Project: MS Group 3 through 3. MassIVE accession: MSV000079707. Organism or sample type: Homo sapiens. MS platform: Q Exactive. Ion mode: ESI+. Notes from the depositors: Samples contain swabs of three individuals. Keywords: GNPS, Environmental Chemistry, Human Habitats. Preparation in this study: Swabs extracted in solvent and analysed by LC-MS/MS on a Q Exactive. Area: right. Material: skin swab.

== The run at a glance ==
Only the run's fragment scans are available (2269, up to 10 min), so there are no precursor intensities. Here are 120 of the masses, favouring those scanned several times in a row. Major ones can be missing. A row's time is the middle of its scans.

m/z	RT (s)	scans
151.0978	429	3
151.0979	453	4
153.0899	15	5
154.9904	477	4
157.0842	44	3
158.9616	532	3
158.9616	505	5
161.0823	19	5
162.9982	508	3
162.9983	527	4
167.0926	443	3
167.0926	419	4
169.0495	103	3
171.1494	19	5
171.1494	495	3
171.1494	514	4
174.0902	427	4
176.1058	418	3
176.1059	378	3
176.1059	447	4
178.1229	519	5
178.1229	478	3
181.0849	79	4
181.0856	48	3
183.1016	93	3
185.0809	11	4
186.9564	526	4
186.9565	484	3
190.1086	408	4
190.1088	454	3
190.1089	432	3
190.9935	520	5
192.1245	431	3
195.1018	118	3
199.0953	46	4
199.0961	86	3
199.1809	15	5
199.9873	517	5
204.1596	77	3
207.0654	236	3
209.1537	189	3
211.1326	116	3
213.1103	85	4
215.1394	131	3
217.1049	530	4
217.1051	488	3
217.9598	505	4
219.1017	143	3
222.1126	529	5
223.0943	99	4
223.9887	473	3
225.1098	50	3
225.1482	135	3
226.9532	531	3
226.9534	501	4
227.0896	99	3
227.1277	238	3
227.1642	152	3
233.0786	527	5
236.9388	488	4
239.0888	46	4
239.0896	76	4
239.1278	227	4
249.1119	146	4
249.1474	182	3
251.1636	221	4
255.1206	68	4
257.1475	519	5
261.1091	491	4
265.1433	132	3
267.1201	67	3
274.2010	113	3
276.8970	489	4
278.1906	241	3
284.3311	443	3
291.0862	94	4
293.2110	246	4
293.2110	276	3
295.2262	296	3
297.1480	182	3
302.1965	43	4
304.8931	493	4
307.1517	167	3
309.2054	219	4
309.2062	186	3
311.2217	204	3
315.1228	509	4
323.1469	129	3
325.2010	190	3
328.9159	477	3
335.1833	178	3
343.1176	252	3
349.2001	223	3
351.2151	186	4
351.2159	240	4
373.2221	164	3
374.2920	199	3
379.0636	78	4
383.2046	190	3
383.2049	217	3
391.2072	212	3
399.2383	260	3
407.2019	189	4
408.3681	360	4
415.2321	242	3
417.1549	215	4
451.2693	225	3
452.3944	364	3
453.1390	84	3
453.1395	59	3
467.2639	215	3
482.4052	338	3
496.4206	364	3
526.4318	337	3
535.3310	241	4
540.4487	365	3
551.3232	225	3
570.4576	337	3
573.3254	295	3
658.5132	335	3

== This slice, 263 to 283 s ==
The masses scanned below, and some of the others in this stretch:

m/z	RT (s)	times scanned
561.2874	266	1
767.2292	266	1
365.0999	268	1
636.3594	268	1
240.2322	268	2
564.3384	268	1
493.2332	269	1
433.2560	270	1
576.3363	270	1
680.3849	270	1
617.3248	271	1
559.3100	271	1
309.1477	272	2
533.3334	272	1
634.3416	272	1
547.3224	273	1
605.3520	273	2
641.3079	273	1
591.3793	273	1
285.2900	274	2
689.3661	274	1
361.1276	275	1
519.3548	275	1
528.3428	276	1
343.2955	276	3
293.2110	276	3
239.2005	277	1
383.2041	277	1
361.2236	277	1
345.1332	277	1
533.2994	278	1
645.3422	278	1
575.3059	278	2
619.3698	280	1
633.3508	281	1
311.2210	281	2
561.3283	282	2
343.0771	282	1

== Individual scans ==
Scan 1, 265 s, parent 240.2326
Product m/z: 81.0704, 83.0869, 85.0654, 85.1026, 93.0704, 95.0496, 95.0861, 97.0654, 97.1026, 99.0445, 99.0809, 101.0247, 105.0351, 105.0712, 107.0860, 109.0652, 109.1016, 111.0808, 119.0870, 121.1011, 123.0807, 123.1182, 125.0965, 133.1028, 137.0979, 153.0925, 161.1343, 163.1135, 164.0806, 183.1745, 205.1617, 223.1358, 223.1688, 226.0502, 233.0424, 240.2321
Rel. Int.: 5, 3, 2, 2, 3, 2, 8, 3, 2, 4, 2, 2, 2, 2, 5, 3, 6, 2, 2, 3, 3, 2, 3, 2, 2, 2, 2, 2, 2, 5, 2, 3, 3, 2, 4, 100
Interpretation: Ion formula probably C15H30NO+.

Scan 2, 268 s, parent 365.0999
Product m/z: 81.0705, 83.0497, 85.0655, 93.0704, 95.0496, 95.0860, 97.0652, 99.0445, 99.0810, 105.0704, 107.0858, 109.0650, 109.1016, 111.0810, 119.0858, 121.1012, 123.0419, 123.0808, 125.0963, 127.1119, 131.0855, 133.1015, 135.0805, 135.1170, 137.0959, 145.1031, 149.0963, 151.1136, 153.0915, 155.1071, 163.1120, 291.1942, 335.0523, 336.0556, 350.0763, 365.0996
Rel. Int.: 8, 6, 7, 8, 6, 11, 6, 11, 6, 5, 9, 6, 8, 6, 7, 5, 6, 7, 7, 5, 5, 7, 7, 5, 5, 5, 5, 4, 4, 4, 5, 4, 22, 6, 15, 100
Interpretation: Ion formula probably C19H18NaO6+. Confidence 0.80.

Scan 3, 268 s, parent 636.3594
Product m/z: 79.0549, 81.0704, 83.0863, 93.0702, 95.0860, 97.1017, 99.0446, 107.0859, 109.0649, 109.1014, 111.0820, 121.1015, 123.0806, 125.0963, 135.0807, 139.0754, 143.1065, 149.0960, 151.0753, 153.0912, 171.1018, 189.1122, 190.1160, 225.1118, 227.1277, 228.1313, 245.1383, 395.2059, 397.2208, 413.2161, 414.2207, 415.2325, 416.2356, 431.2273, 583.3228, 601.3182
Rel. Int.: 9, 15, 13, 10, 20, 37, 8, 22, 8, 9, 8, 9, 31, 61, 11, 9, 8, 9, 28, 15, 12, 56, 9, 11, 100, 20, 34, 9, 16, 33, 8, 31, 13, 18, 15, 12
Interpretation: Ion formula probably C30H54NO13+.

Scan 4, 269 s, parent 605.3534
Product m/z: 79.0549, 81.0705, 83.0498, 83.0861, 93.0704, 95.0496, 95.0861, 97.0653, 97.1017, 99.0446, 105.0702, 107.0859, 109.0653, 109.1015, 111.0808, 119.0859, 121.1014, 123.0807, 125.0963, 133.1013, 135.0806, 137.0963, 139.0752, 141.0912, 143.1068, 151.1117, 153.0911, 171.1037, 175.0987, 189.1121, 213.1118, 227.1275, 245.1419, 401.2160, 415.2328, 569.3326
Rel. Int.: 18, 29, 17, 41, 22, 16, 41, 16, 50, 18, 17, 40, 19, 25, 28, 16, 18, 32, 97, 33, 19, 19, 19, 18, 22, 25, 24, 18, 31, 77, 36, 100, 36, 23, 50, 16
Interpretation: Neutral losses: 2 H2O to 569.3326. Likely formula C30H52O12 ([M+H]+, ion C30H53O12+). Confidence 0.81.

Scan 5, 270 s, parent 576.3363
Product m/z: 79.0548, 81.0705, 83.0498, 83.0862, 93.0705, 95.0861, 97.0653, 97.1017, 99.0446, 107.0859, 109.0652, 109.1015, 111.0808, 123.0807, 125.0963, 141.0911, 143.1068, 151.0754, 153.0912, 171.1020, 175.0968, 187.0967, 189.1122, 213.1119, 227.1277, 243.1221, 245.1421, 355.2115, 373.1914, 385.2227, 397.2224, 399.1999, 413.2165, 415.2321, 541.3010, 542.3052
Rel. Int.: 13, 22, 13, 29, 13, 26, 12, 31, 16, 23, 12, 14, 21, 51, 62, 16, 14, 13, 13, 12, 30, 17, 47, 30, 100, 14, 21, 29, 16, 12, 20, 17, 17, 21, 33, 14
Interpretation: Neutral losses: H2O + NH3 to 541.3010. Low-mass fragments fit 125.0963 C8H13O+, 107.0859 C8H11+, 97.1017 C7H13+, 95.0861 C7H11+, 83.0862 C6H11+. Candidate ion formulas, none certain: C28H50NO11+, score 0.24.

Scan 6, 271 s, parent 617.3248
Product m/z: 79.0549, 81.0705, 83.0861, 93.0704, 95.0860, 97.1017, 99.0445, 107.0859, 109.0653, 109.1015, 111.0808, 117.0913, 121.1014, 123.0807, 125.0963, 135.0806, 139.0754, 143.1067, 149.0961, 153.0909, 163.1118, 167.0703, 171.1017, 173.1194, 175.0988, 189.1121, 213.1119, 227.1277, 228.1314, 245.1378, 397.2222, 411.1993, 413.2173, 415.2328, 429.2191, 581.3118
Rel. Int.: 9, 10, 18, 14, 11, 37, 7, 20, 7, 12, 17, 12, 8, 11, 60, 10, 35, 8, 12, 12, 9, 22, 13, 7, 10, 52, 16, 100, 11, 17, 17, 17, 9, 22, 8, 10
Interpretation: Low-mass fragments fit 125.0963 C8H13O+, 111.0808 C7H11O+, 107.0859 C8H11+, 97.1017 C7H13+, 83.0861 C6H11+.

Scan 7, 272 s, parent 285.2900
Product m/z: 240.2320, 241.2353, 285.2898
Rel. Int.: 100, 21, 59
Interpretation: Neutral losses: C2H7N to 240.2320. Likely N-[3-(Dimethylamino)propyl]dodecanamide, CCCCCCCCCCCC(=O)NCCCN(C)C or a close isomer (C17H36N2O, [M+H]+). Confidence 0.90. Class: Fatty Acyls.

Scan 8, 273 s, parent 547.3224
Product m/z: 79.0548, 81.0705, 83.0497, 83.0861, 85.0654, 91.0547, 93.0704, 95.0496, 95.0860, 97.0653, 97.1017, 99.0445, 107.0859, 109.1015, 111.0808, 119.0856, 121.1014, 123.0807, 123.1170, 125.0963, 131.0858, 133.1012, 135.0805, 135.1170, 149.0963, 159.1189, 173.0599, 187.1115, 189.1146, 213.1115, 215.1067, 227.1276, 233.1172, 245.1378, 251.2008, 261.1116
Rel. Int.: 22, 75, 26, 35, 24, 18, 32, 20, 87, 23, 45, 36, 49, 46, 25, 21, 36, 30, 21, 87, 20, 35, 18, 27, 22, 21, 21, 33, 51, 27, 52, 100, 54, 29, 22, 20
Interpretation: Low-mass fragments fit 125.0963 C8H13O+, 109.1015 C8H13+, 107.0859 C8H11+, 95.0860 C7H11+, 81.0705 C6H9+. Candidate ion formulas, none certain: C26H47N2O10+, score 0.52.

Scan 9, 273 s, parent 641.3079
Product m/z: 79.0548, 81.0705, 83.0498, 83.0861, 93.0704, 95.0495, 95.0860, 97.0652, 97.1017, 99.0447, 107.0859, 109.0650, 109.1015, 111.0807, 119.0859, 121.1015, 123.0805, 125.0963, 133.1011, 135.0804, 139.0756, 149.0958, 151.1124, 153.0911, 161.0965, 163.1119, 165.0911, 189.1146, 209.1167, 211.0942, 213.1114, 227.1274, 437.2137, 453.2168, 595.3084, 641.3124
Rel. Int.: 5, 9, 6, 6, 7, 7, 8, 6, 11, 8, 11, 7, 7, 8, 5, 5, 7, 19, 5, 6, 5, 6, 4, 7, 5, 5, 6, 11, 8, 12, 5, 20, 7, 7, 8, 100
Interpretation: Low-mass fragments fit 125.0963 C8H13O+, 107.0859 C8H11+, 97.1017 C7H13+, 95.0860 C7H11+, 81.0705 C6H9+.

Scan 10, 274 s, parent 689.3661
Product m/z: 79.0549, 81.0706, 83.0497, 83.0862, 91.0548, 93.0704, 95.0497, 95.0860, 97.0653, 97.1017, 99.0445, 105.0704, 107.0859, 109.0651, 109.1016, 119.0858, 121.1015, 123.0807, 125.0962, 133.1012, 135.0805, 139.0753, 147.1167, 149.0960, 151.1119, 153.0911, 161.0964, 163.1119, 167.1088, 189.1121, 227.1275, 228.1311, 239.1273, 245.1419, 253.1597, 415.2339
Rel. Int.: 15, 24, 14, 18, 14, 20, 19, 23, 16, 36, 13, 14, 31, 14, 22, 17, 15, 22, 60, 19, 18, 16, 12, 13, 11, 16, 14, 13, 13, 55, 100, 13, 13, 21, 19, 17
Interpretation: Low-mass fragments fit 125.0962 C8H13O+, 107.0859 C8H11+, 97.1017 C7H13+, 95.0860 C7H11+, 81.0706 C6H9+. Candidate ion formulas, none certain: C39H54NaO9+, score 0.17.

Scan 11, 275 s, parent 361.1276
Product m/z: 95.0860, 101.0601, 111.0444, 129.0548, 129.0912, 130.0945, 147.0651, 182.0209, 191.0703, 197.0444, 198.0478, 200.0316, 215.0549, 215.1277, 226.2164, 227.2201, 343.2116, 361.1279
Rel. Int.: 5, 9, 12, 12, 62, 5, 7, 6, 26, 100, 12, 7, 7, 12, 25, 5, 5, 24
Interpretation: Likely formula C19H20O7 ([M+H]+, ion C19H21O7+). Confidence 0.80.

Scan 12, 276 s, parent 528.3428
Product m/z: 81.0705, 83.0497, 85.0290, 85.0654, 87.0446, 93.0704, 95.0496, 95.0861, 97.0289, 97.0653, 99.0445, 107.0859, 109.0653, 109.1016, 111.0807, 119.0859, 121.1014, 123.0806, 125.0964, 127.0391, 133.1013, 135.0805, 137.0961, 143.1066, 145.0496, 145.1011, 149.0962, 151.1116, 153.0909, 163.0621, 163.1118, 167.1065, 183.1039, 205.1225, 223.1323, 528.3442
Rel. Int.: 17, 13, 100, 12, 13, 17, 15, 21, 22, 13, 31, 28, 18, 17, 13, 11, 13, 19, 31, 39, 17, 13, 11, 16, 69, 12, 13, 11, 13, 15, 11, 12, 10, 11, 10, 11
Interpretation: Low-mass fragments fit 127.0391 C6H7O3+, 125.0964 C8H13O+, 107.0859 C8H11+, 99.0445 C5H7O2+, 85.0290 C4H5O2+. Candidate ion formulas, none certain: C30H46N3O5+, score 0.42; C26H52NNaO6P+, score 0.11.

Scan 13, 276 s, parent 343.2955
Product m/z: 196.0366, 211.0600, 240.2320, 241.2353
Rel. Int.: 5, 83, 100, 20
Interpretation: Composition C19H39N2O3+; not identified further. Much of the strong signal is not assigned to this ion.

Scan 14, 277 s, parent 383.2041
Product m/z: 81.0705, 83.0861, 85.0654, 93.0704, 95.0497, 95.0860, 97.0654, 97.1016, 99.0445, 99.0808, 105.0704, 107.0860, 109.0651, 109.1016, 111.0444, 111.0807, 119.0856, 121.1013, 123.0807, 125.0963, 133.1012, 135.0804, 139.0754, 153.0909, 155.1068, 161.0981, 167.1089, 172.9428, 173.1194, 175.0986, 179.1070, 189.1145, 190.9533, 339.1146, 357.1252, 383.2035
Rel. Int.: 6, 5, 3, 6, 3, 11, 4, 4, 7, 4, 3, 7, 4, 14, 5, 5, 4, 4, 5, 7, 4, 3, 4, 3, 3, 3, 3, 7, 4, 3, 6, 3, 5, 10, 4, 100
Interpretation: Ion formula probably C18H32NaO7+. The call may need more than this one scan. Confidence 0.62.
Ranked candidates for C18H32O7 [M+Na]+:
Tributyl citrate, CCCCOC(=O)CC(O)(CC(=O)OCCCC)C(=O)OCCCC, p=0.43
other, p=0.57

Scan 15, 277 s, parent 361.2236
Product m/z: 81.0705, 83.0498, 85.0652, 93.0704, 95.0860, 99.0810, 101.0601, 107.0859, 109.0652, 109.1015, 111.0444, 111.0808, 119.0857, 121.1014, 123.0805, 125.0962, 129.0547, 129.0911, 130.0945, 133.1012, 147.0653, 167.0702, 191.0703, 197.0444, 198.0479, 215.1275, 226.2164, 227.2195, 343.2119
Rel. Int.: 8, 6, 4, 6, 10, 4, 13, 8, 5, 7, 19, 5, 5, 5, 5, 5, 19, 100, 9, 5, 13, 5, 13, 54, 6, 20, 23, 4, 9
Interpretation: Low-mass fragments fit 129.0911 C7H13O2+, 129.0547 C6H9O3+, 111.0444 C6H7O2+, 101.0601 C5H9O2+, 95.0860 C7H11+.

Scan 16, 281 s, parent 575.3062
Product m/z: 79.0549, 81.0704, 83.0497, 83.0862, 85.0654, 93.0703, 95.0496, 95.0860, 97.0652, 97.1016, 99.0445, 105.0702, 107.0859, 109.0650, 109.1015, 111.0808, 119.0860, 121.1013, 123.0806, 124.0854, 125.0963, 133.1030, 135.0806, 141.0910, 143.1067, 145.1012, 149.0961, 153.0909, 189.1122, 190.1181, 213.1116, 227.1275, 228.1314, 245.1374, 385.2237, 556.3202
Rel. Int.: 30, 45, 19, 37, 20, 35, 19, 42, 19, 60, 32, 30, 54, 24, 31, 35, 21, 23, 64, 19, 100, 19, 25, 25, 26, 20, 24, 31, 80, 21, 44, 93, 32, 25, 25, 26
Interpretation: Ion formula probably C28H47O12+.

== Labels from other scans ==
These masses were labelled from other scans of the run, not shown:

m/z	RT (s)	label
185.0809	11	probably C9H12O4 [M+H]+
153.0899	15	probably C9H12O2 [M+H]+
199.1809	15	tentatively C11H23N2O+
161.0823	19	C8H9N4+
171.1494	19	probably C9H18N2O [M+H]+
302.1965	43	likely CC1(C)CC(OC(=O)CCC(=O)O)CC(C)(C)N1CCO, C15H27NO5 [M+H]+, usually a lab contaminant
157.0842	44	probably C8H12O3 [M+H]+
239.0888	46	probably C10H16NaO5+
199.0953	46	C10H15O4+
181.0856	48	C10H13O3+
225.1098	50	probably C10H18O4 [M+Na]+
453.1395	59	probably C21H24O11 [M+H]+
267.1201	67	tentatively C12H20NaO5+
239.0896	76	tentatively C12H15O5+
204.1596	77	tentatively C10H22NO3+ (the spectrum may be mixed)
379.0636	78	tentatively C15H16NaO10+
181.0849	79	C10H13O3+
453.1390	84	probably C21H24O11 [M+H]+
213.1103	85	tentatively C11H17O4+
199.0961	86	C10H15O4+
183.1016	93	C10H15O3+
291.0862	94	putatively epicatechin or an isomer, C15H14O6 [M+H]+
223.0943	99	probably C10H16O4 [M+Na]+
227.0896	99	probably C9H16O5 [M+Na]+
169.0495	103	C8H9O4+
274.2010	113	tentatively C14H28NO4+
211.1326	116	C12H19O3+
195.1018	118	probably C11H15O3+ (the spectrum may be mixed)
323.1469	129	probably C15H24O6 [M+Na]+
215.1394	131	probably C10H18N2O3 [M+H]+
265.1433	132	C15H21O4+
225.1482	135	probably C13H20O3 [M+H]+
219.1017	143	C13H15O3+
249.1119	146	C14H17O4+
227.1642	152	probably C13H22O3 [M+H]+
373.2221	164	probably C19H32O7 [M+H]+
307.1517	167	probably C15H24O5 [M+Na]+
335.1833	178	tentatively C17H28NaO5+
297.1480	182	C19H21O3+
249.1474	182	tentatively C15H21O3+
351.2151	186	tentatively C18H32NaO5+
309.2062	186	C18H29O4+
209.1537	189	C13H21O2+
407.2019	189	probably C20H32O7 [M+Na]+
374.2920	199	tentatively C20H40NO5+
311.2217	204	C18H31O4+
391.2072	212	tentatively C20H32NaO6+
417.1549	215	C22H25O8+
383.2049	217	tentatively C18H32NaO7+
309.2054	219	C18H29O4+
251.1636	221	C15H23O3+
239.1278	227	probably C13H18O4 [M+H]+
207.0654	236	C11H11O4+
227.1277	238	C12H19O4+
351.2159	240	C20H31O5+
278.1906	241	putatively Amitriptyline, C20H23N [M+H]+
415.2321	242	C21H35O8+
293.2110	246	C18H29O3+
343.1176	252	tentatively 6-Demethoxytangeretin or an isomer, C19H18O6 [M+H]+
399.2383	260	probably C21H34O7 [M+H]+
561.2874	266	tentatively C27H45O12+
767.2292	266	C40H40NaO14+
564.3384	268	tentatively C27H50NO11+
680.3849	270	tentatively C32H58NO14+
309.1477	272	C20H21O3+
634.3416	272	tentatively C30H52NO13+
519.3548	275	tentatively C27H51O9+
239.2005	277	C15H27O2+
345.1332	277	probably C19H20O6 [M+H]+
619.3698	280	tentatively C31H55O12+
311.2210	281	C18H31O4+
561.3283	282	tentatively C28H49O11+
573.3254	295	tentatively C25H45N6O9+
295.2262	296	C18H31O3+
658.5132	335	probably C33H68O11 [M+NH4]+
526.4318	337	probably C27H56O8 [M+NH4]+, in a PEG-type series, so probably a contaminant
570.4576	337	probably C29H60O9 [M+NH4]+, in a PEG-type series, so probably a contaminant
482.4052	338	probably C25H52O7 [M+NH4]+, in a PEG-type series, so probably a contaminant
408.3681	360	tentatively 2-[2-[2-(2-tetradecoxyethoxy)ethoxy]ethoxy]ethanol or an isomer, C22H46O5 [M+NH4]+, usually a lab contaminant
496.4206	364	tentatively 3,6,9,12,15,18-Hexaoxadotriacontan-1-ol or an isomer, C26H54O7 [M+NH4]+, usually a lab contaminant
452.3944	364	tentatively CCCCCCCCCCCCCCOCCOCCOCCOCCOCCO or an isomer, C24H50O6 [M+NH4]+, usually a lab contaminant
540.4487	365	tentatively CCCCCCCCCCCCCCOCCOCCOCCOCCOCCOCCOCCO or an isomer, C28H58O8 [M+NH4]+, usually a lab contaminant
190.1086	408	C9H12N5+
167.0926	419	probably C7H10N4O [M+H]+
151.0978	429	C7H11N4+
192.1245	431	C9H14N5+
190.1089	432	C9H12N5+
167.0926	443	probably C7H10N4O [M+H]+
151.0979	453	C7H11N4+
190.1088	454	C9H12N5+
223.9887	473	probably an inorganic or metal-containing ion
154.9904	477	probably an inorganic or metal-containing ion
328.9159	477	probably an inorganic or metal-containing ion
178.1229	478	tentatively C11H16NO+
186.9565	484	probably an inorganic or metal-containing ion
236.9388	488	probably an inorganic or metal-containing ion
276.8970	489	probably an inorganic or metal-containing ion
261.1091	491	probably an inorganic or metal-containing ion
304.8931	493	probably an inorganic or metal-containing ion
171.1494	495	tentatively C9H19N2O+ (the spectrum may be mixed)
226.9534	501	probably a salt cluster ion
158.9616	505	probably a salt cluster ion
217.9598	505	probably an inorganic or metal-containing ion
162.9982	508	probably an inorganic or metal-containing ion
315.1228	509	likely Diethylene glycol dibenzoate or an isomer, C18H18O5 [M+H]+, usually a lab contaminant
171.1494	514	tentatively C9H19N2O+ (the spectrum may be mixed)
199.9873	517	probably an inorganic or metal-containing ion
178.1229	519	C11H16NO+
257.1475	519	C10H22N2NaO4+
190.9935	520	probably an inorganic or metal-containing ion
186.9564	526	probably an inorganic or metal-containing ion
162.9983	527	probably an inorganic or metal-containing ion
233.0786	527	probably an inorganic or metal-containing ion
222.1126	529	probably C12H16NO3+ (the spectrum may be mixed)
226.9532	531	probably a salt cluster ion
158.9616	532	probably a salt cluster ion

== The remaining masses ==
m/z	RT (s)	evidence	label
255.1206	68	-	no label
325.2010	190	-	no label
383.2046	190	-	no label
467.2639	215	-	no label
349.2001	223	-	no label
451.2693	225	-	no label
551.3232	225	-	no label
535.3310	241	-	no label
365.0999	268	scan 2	tentatively C19H18NaO6+
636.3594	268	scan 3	tentatively C30H54NO13+
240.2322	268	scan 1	tentatively C15H30NO+
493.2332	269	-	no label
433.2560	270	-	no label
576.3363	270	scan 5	no label
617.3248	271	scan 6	no label
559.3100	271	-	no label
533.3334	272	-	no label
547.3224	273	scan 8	no label
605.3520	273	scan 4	probably C30H52O12 [M+H]+
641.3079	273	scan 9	no label
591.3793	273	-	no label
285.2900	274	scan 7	likely N-[3-(Dimethylamino)propyl]dodecanamide or an isomer, C17H36N2O [M+H]+, usually a lab contaminant
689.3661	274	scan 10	no label
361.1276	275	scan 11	probably C19H20O7 [M+H]+
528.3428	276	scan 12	no label
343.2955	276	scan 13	probably C19H39N2O3+ (the spectrum may be mixed)
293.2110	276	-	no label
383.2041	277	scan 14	tentatively C18H32NaO7+
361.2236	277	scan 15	no label
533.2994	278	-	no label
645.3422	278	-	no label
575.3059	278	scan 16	tentatively C28H47O12+
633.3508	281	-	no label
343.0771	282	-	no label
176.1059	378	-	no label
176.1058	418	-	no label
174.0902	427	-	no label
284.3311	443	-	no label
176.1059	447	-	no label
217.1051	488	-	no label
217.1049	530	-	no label